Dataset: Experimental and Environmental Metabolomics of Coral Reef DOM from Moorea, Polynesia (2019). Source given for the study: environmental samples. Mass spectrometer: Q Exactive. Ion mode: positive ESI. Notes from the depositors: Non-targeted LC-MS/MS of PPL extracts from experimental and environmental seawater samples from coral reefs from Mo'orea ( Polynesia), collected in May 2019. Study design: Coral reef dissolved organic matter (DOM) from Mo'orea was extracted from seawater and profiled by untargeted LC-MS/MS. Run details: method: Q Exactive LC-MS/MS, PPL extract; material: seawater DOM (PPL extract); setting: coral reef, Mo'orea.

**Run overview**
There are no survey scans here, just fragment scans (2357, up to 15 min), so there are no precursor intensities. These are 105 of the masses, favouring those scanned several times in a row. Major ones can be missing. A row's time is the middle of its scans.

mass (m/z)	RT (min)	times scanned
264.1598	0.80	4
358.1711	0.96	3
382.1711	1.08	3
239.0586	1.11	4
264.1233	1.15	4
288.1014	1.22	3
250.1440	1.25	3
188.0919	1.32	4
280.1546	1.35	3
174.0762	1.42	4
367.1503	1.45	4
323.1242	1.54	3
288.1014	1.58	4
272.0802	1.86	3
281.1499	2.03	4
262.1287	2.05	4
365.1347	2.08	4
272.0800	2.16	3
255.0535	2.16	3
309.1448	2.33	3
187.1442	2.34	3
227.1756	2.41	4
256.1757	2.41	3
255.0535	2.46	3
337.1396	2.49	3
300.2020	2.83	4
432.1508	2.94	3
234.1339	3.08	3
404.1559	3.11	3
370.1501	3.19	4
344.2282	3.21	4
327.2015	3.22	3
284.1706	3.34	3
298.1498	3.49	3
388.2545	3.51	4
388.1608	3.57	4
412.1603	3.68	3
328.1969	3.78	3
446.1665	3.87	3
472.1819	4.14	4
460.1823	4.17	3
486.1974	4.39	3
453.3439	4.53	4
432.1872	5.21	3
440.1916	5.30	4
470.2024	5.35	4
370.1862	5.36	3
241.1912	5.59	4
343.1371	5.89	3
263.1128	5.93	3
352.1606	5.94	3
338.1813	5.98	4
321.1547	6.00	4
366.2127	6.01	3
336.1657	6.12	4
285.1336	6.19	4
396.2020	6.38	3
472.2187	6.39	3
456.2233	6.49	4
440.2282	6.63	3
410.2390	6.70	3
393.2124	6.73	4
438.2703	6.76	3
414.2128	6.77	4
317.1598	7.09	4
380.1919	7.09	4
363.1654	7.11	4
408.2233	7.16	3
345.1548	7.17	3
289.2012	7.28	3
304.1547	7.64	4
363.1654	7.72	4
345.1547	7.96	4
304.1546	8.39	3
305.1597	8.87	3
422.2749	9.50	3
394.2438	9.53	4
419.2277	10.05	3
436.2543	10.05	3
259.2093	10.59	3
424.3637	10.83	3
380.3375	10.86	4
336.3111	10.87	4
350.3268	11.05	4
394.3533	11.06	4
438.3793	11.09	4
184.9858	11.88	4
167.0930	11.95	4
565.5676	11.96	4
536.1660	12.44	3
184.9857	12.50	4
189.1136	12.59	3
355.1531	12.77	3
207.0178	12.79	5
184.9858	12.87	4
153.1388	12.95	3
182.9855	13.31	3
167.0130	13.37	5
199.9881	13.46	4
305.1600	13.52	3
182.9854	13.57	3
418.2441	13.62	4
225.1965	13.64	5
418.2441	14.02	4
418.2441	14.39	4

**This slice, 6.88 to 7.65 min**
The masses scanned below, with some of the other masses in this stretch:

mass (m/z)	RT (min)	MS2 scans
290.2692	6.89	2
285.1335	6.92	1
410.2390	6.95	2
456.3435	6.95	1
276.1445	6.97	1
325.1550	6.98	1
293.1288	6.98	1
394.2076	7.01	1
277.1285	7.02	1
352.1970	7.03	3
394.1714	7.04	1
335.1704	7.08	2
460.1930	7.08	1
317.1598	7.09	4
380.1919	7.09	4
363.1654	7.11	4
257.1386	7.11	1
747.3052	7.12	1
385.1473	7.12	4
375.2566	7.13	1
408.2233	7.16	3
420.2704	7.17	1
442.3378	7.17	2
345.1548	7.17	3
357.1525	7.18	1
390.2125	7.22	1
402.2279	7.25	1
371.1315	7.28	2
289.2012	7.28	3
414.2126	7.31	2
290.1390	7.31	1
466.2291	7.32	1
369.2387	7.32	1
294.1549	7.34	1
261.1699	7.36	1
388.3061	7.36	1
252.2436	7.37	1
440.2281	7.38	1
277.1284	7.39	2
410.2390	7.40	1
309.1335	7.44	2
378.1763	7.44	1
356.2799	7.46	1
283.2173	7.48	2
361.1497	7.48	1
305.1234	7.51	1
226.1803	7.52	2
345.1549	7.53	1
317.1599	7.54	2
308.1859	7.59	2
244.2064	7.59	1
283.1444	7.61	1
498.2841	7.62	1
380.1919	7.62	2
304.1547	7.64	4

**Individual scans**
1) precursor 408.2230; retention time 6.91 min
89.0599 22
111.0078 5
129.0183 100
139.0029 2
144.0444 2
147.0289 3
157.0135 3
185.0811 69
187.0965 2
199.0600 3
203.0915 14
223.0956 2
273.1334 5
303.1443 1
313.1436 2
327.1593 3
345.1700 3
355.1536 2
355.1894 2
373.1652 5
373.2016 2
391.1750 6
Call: [M+NH4]+ of C18H30O9; a weak lead is CCCCOC(=O)CC(O)(CC(=O)OCCCC)C(=O)OCC(=O)OCC or something close to it.
Annotated peaks: 89.0599 = C4H9O2+; 111.0078 = C5H3O3+; 129.0183 = C5H5O4+; 185.0811 = C9H13O4+; 203.0915 = C9H15O5+; 273.1334 = C13H21O6+

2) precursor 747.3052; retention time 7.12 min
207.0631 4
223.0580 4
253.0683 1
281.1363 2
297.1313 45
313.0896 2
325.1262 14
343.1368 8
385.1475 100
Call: C32H52NaO18+; most likely C16H26O9 as [2M+Na]+. No structure assigned. Class: Carboxylic acids and derivatives. Another ion of the same compound would help confirm this.
Annotated peaks: 297.1313 = C13H22NaO6+; 325.1262 = C14H22NaO7+; 343.1368 = C14H24NaO8+; 385.1475 = C16H26NaO9+

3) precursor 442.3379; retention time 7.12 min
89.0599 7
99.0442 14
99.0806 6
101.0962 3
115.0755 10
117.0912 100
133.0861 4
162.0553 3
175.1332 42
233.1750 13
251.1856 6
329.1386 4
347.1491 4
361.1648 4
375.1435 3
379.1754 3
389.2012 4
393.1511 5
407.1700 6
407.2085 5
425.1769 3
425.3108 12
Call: [M+NH4]+ of C21H44O8, probably PPG (7), CC(O)COC(C)COC(C)COC(C)COC(C)COC(C)COC(C)CO. Class: Organooxygen compounds.
Annotated peaks: 89.0599 = C4H9O2+; 99.0442 = C5H7O2+; 99.0806 = C6H11O+; 115.0755 = C6H11O2+; 117.0912 = C6H13O2+; 175.1332 = C9H19O3+; 233.1750 = C12H25O4+; 251.1856 = C12H27O5+; 425.3108 = C21H45O8+
Ranked candidates for C21H44O8 [M+NH4]+: PPG (7), CC(O)COC(C)COC(C)COC(C)COC(C)COC(C)COC(C)CO, p=72%; CC(O)COCC(C)OCC(C)OCC(C)OCC(C)OCC(C)OCC(C)O, p=4%; other, p=24%

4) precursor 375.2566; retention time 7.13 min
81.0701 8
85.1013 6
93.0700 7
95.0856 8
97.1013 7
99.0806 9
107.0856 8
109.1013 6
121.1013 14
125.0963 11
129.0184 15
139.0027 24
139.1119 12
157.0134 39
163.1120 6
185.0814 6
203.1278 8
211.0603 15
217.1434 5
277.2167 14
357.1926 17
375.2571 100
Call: By mass alone: 163.1120 C11H15O+, 157.0134 C6H5O5+, 139.1119 C9H15O+, 129.0184 C5H5O4+, 125.0963 C8H13O+, 121.1013 C9H13+, 109.1013 C8H13+, 107.0856 C8H11+, 99.0806 C6H11O+, 97.1013 C7H13+, 95.0856 C7H11+, 93.0700 C7H9+, 85.1013 C6H13+, 81.0701 C6H9+. No formula scored well. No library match.

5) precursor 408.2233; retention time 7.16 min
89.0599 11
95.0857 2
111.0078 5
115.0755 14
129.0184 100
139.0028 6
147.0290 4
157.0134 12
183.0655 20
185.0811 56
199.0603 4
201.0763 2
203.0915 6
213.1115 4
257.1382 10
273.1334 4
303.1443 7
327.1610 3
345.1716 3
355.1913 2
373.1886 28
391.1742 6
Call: [M+NH4]+ of C18H30O9; a weak lead is CCCCOC(=O)CC(O)(CC(=O)OCCCC)C(=O)OCC(=O)OCC or something close to it.
Annotated peaks: 89.0599 = C4H9O2+; 111.0078 = C5H3O3+; 115.0755 = C6H11O2+; 129.0184 = C5H5O4+; 157.0134 = C6H5O5+; 183.0655 = C9H11O4+; 185.0811 = C9H13O4+; 203.0915 = C9H15O5+; 257.1382 = C13H21O5+; 273.1334 = C13H21O6+; 303.1443 = C14H23O7+

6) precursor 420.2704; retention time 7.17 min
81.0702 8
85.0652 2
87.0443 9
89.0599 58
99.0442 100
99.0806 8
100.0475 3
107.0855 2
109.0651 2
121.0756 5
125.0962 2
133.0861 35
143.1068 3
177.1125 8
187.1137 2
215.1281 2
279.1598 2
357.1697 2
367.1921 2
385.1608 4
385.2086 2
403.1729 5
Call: By mass alone: 133.0861 C6H13O3+, 99.0806 C6H11O+, 99.0442 C5H7O2+, 89.0599 C4H9O2+, 87.0443 C4H7O2+, 81.0702 C6H9+. Often a marker: 133.0861 (polyethylene glycol unit), 89.0599 (polyethylene glycol unit); isomers are possible. No formula scored well. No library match.

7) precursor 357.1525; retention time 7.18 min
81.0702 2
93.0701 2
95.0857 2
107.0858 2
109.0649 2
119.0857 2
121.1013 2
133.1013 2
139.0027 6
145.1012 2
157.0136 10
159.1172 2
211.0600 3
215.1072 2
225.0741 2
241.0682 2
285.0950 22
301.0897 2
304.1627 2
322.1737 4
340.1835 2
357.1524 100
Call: C15H26NaO8+; most likely C15H26O8 as [M+Na]+. No structure assigned. Class: Carboxylic acids and derivatives. Another ion of the same compound would help confirm this.
Annotated peaks: 81.0702 = C6H9+; 93.0701 = C7H9+; 95.0857 = C7H11+; 107.0858 = C8H11+; 109.0649 = C7H9O+; 119.0857 = C9H11+; 121.1013 = C9H13+; 133.1013 = C10H13+; 145.1012 = C11H13+; 157.0136 = C6H5O5+; 159.1172 = C12H15+; 215.1072 = C14H15O2+; 225.0741 = C9H14NaO5+; 241.0682 = C9H14NaO6+; 285.0950 = C11H18NaO7+; 301.0897 = C11H18NaO8+; 357.1524 = C15H26NaO8+ precursor

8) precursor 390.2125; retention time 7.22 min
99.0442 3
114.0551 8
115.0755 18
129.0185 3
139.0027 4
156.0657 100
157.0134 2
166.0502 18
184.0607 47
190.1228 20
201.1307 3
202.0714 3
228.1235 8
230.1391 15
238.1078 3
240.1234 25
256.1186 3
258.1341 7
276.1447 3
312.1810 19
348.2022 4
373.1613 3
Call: C18H32NO8+; most likely C18H31NO8 as [M+H]+. No structure assigned. Class: Carboxylic acids and derivatives.
Annotated peaks: 114.0551 = C5H8NO2+; 115.0755 = C6H11O2+; 156.0657 = C7H10NO3+; 166.0502 = C8H8NO3+; 184.0607 = C8H10NO4+; 190.1228 = C12H16NO+; 228.1235 = C11H18NO4+; 230.1391 = C11H20NO4+; 240.1234 = C12H18NO4+; 258.1341 = C12H20NO5+; 312.1810 = C16H26NO5+; 348.2022 = C16H30NO7+

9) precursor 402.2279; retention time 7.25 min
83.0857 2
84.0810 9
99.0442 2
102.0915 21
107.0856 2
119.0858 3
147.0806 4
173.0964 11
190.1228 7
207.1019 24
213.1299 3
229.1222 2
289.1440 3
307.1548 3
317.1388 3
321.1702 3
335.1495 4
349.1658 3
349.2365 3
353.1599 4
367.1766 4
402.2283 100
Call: Tentative composition C23H32NO5+.
Annotated peaks: 83.0857 = C6H11+; 84.0810 = C5H10N+; 99.0442 = C5H7O2+; 102.0915 = C5H12NO+; 107.0856 = C8H11+; 119.0858 = C9H11+; 147.0806 = C10H11O+; 173.0964 = C12H13O+; 190.1228 = C12H16NO+; 207.1019 = C12H15O3+; 229.1222 = C15H17O2+; 289.1440 = C17H21O4+; 307.1548 = C17H23O5+; 317.1388 = C18H21O5+; 321.1702 = C18H25O5+; 402.2283 = C23H32NO5+ precursor

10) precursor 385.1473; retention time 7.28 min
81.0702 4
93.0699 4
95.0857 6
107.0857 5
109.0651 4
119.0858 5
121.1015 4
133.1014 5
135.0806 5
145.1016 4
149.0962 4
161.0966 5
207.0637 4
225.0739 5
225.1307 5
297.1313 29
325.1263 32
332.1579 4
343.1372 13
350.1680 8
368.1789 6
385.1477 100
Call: Comes out with scan 2, and together they fit one molecule, C16H26O9, as [2M+Na]+ there and [M+Na]+ here. The ion is then C16H26NaO9+.
Annotated peaks: 81.0702 = C6H9+; 93.0699 = C7H9+; 95.0857 = C7H11+; 107.0857 = C8H11+; 109.0651 = C7H9O+; 119.0858 = C9H11+; 121.1015 = C9H13+; 133.1014 = C10H13+; 135.0806 = C9H11O+; 145.1016 = C11H13+; 149.0962 = C10H13O+; 161.0966 = C11H13O+; 207.0637 = C9H12NaO4+; 225.0739 = C9H14NaO5+; 297.1313 = C13H22NaO6+; 325.1263 = C14H22NaO7+; 343.1372 = C14H24NaO8+; 385.1477 = C16H26NaO9+ precursor

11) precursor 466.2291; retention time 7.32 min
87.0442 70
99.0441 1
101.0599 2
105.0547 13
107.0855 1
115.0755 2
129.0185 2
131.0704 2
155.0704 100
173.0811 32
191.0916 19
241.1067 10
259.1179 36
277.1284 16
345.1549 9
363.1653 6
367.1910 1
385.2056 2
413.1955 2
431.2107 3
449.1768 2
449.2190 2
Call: [M+NH4]+ of C20H32O11, probably CC(O)CC(=O)OC(C)CC(=O)OC(C)CC(=O)OC(C)CC(=O)OC(C)CC(=O)O. Class: Carboxylic acids and derivatives.
Annotated peaks: 87.0442 = C4H7O2+; 105.0547 = C4H9O3+; 155.0704 = C8H11O3+; 173.0811 = C8H13O4+; 191.0916 = C8H15O5+; 241.1067 = C12H17O5+; 259.1179 = C12H19O6+; 277.1284 = C12H21O7+; 345.1549 = C16H25O8+; 363.1653 = C16H27O9+
Ranked candidates for C20H32O11 [M+NH4]+: CC(O)CC(=O)OC(C)CC(=O)OC(C)CC(=O)OC(C)CC(=O)OC(C)CC(=O)O, p=73%; other, p=27%

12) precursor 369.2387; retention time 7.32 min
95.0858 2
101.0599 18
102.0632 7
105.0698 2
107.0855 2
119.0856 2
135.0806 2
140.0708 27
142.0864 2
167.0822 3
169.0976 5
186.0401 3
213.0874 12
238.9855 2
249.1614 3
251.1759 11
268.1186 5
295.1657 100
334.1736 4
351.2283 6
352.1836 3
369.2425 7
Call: C19H33N2O5+; most likely C19H32N2O5 as [M+H]+. No structure assigned.
Annotated peaks: 101.0599 = C5H9O2+; 140.0708 = C7H10NO2+; 169.0976 = C8H13N2O2+; 213.0874 = C9H13N2O4+; 251.1759 = C14H23N2O2+; 268.1186 = C13H18NO5+; 295.1657 = C15H23N2O4+; 351.2283 = C19H31N2O4+; 369.2425 = C19H33N2O5+ precursor

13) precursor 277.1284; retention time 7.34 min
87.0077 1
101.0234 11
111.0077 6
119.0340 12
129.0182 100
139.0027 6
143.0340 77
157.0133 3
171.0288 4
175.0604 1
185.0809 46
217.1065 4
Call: Tentatively CCCCOC(=O)CC(O)(CC(=O)OC)C(=O)OC (C12H20O7, [M+H]+). Class: Carboxylic acids and derivatives.
Annotated peaks: 101.0234 = C4H5O3+; 111.0077 = C5H3O3+; 119.0340 = C4H7O4+; 129.0182 = C5H5O4+; 143.0340 = C6H7O4+; 185.0809 = C9H13O4+
Ranked candidates for C12H20O7 [M+H]+: CCCCOC(=O)CC(O)(CC(=O)OC)C(=O)OC, p=50%; other, p=50%

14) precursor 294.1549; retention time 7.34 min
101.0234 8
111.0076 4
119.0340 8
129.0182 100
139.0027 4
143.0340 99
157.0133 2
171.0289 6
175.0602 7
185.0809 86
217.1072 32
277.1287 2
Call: Elutes with scan 13, and the two masses fit one molecule, C12H20O7, as [M+H]+ there and [M+NH4]+ here. Tentatively CCCCOC(=O)CC(O)(CC(=O)OC)C(=O)OC (C12H20O7, [M+NH4]+). Class: Carboxylic acids and derivatives.
Annotated peaks: 101.0234 = C4H5O3+; 119.0340 = C4H7O4+; 129.0182 = C5H5O4+; 143.0340 = C6H7O4+; 175.0602 = C7H11O5+; 185.0809 = C9H13O4+; 217.1072 = C10H17O5+
Ranked candidates for C12H20O7 [M+NH4]+: CCCCOC(=O)CC(O)(CC(=O)OC)C(=O)OC, p=64%; other, p=36%

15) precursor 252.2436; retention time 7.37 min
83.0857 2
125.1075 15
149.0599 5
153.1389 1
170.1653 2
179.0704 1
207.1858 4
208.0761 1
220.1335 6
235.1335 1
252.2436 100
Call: C15H30N3+; most likely C15H29N3 as [M+H]+. No structure assigned.
Annotated peaks: 83.0857 = C6H11+; 125.1075 = C7H13N2+; 153.1389 = C9H17N2+; 170.1653 = C9H20N3+; 207.1858 = C13H23N2+; 252.2436 = C15H30N3+ precursor
Ranked candidates for C15H29N3 [M+H]+: 2,3-dicyclohexyl-1,1-dimethylguanidine, CN(C)C(=NC1CCCCC1)NC1CCCCC1, p=46%; other, p=54%

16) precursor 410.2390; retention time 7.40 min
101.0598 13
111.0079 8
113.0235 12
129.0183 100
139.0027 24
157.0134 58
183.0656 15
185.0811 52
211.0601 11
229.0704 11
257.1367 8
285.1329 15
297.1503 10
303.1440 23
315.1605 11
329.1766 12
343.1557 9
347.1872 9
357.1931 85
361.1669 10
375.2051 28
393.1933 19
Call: By mass alone: 157.0134 C6H5O5+, 129.0183 C5H5O4+, 113.0235 C5H5O3+, 111.0079 C5H3O3+, 101.0598 C5H9O2+. No formula scored well. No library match.

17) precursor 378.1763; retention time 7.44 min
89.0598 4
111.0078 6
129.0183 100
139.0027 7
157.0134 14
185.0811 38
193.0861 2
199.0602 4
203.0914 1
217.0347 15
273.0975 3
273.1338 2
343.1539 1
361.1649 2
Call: C16H28NO9+; most likely C16H24O9 as [M+NH4]+. No structure assigned. Class: Carboxylic acids and derivatives.
Annotated peaks: 111.0078 = C5H3O3+; 129.0183 = C5H5O4+; 157.0134 = C6H5O5+; 185.0811 = C9H13O4+; 217.0347 = C8H9O7+

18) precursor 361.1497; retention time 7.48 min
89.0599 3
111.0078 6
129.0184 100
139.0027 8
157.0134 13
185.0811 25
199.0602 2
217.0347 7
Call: Comes out with scan 17, and together they fit one molecule, C16H24O9, as [M+NH4]+ there and [M+H]+ here. So this ion is probably C16H25O9+.
Annotated peaks: 111.0078 = C5H3O3+; 129.0184 = C5H5O4+; 157.0134 = C6H5O5+; 185.0811 = C9H13O4+; 217.0347 = C8H9O7+

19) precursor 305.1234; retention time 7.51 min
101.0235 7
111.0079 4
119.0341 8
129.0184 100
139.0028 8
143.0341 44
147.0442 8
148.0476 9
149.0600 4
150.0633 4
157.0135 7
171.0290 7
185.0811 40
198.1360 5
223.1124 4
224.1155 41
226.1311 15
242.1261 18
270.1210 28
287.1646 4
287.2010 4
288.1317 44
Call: C13H21O8+; most likely C13H20O8 as [M+H]+. No structure assigned. Class: Carboxylic acids and derivatives.
Annotated peaks: 101.0235 = C4H5O3+; 111.0079 = C5H3O3+; 119.0341 = C4H7O4+; 129.0184 = C5H5O4+; 143.0341 = C6H7O4+; 147.0442 = C9H7O2+; 157.0135 = C6H5O5+; 171.0290 = C7H7O5+; 185.0811 = C9H13O4+

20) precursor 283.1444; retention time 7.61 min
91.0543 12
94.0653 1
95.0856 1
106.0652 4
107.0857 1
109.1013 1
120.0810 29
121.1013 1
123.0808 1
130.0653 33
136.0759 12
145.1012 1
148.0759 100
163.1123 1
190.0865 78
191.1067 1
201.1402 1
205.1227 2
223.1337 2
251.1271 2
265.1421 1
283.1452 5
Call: C17H19N2O2+; most likely C17H18N2O2 as [M+H]+. No structure assigned.
Annotated peaks: 91.0543 = C7H7+; 106.0652 = C7H8N+; 120.0810 = C8H10N+; 130.0653 = C9H8N+; 136.0759 = C8H10NO+; 148.0759 = C9H10NO+; 190.0865 = C11H12NO2+; 283.1452 = C17H19N2O2+ precursor
Ranked candidates for C17H18N2O2 [M+H]+: N-phenyl-3-[(2-phenylacetyl)amino]propanamide, O=C(Cc1ccccc1)NCCC(=O)Nc1ccccc1, p=6%; Nc1ccccc1C(=O)CCNC(=O)Cc1ccccc1 (in silico), p=4%; other, p=90%

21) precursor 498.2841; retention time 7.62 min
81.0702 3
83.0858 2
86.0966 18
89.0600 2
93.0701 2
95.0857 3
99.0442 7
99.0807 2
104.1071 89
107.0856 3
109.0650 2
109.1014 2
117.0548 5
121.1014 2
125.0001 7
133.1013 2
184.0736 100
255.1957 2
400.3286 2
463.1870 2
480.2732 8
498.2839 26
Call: C22H45NO9P+; most likely C22H44NO9P as [M+H]+. No structure assigned. Class: Glycerophospholipids.
Annotated peaks: 86.0966 = C5H12N+; 99.0442 = C5H7O2+; 104.1071 = C5H14NO+; 117.0548 = C5H9O3+; 125.0001 = C2H6O4P+; 184.0736 = C5H15NO4P+; 480.2732 = C22H43NO8P+; 498.2839 = C22H45NO9P+ precursor

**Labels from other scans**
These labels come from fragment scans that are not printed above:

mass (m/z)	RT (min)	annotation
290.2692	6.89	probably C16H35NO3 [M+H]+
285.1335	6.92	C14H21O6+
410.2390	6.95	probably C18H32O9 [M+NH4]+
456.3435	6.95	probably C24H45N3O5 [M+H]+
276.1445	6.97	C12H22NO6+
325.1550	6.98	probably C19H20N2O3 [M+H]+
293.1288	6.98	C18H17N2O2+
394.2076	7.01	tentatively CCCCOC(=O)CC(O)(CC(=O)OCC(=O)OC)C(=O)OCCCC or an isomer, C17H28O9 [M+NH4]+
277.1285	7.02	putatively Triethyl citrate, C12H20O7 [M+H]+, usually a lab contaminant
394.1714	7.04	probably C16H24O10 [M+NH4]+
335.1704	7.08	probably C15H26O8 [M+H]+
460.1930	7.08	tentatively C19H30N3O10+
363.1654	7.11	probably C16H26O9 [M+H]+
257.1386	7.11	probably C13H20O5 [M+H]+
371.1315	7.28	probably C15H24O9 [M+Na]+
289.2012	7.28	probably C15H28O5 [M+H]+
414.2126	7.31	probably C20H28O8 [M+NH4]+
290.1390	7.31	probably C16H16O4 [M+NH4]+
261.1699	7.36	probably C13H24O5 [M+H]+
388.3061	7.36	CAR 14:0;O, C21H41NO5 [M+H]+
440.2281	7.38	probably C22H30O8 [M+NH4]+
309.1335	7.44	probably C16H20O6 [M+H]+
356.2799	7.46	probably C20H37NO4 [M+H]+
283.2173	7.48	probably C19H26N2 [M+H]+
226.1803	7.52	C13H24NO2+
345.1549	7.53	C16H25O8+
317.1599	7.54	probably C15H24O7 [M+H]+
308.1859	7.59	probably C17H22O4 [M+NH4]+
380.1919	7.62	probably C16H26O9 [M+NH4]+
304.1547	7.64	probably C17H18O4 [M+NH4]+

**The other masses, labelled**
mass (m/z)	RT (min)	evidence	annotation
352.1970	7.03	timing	probably [M+NH4]+ of the molecule that gives 335.1704 (C15H26O8)
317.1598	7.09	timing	probably [M+H-H2O]+ of the molecule that gives 335.1704 (C15H26O8)
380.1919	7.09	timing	probably [M+NH4]+ of the molecule that gives 363.1654 (C16H26O9)
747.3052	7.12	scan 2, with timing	probably [2M+Na]+ of the molecule that gives 363.1654 (C16H26O9)
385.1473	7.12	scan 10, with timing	probably [M+Na]+ of the molecule that gives 363.1654 (C16H26O9)
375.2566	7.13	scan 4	unknown
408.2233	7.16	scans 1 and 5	tentatively CCCCOC(=O)CC(O)(CC(=O)OCCCC)C(=O)OCC(=O)OCC or an isomer, C18H30O9 [M+NH4]+
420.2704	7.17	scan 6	unknown
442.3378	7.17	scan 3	likely PPG (7), C21H44O8 [M+NH4]+, usually a lab contaminant
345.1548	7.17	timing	probably [M+H-H2O]+ of the molecule that gives 363.1654 (C16H26O9)
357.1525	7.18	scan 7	probably C15H26O8 [M+Na]+
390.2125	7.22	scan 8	probably C18H31NO8 [M+H]+
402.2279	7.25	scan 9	tentatively C23H32NO5+
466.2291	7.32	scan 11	likely CC(O)CC(=O)OC(C)CC(=O)OC(C)CC(=O)OC(C)CC(=O)OC(C)CC(=O)O, C20H32O11 [M+NH4]+
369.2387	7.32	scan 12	probably C19H32N2O5 [M+H]+
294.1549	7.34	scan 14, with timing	probably [M+NH4]+ of the molecule that gives 277.1284 (tentatively CCCCOC(=O)CC(O)(CC(=O)OC)C(=O)OC), usually a lab contaminant
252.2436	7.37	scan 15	probably C15H29N3 [M+H]+
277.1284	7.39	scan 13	tentatively CCCCOC(=O)CC(O)(CC(=O)OC)C(=O)OC, C12H20O7 [M+H]+, usually a lab contaminant
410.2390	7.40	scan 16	unknown
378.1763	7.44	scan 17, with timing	probably [M+NH4]+ of the molecule that gives 361.1497 (C16H24O9)
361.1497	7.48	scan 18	probably C16H24O9 [M+H]+
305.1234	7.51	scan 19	probably C13H20O8 [M+H]+
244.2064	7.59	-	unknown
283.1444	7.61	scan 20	probably C17H18N2O2 [M+H]+
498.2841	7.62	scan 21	probably C22H44NO9P [M+H]+

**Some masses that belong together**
- At 7.08 min, 3 masses probably come from one molecule, C15H26O8: 335.1704 [M+H]+, 352.1970 [M+NH4]+ and 317.1598 [M+H-H2O]+.
- At 7.11 min, 5 masses probably come from one molecule, C16H26O9: 363.1654 [M+H]+, 385.1473 [M+Na]+, 380.1919 [M+NH4]+, 345.1548 [M+H-H2O]+ and 747.3052 [2M+Na]+.
- At 7.39 min, 2 masses probably come from one molecule, tentatively CCCCOC(=O)CC(O)(CC(=O)OC)C(=O)OC (C12H20O7), usually a lab contaminant: 277.1284 [M+H]+ and 294.1549 [M+NH4]+.
- At 7.48 min, 2 masses probably come from one molecule, C16H24O9: 361.1497 [M+H]+ and 378.1763 [M+NH4]+.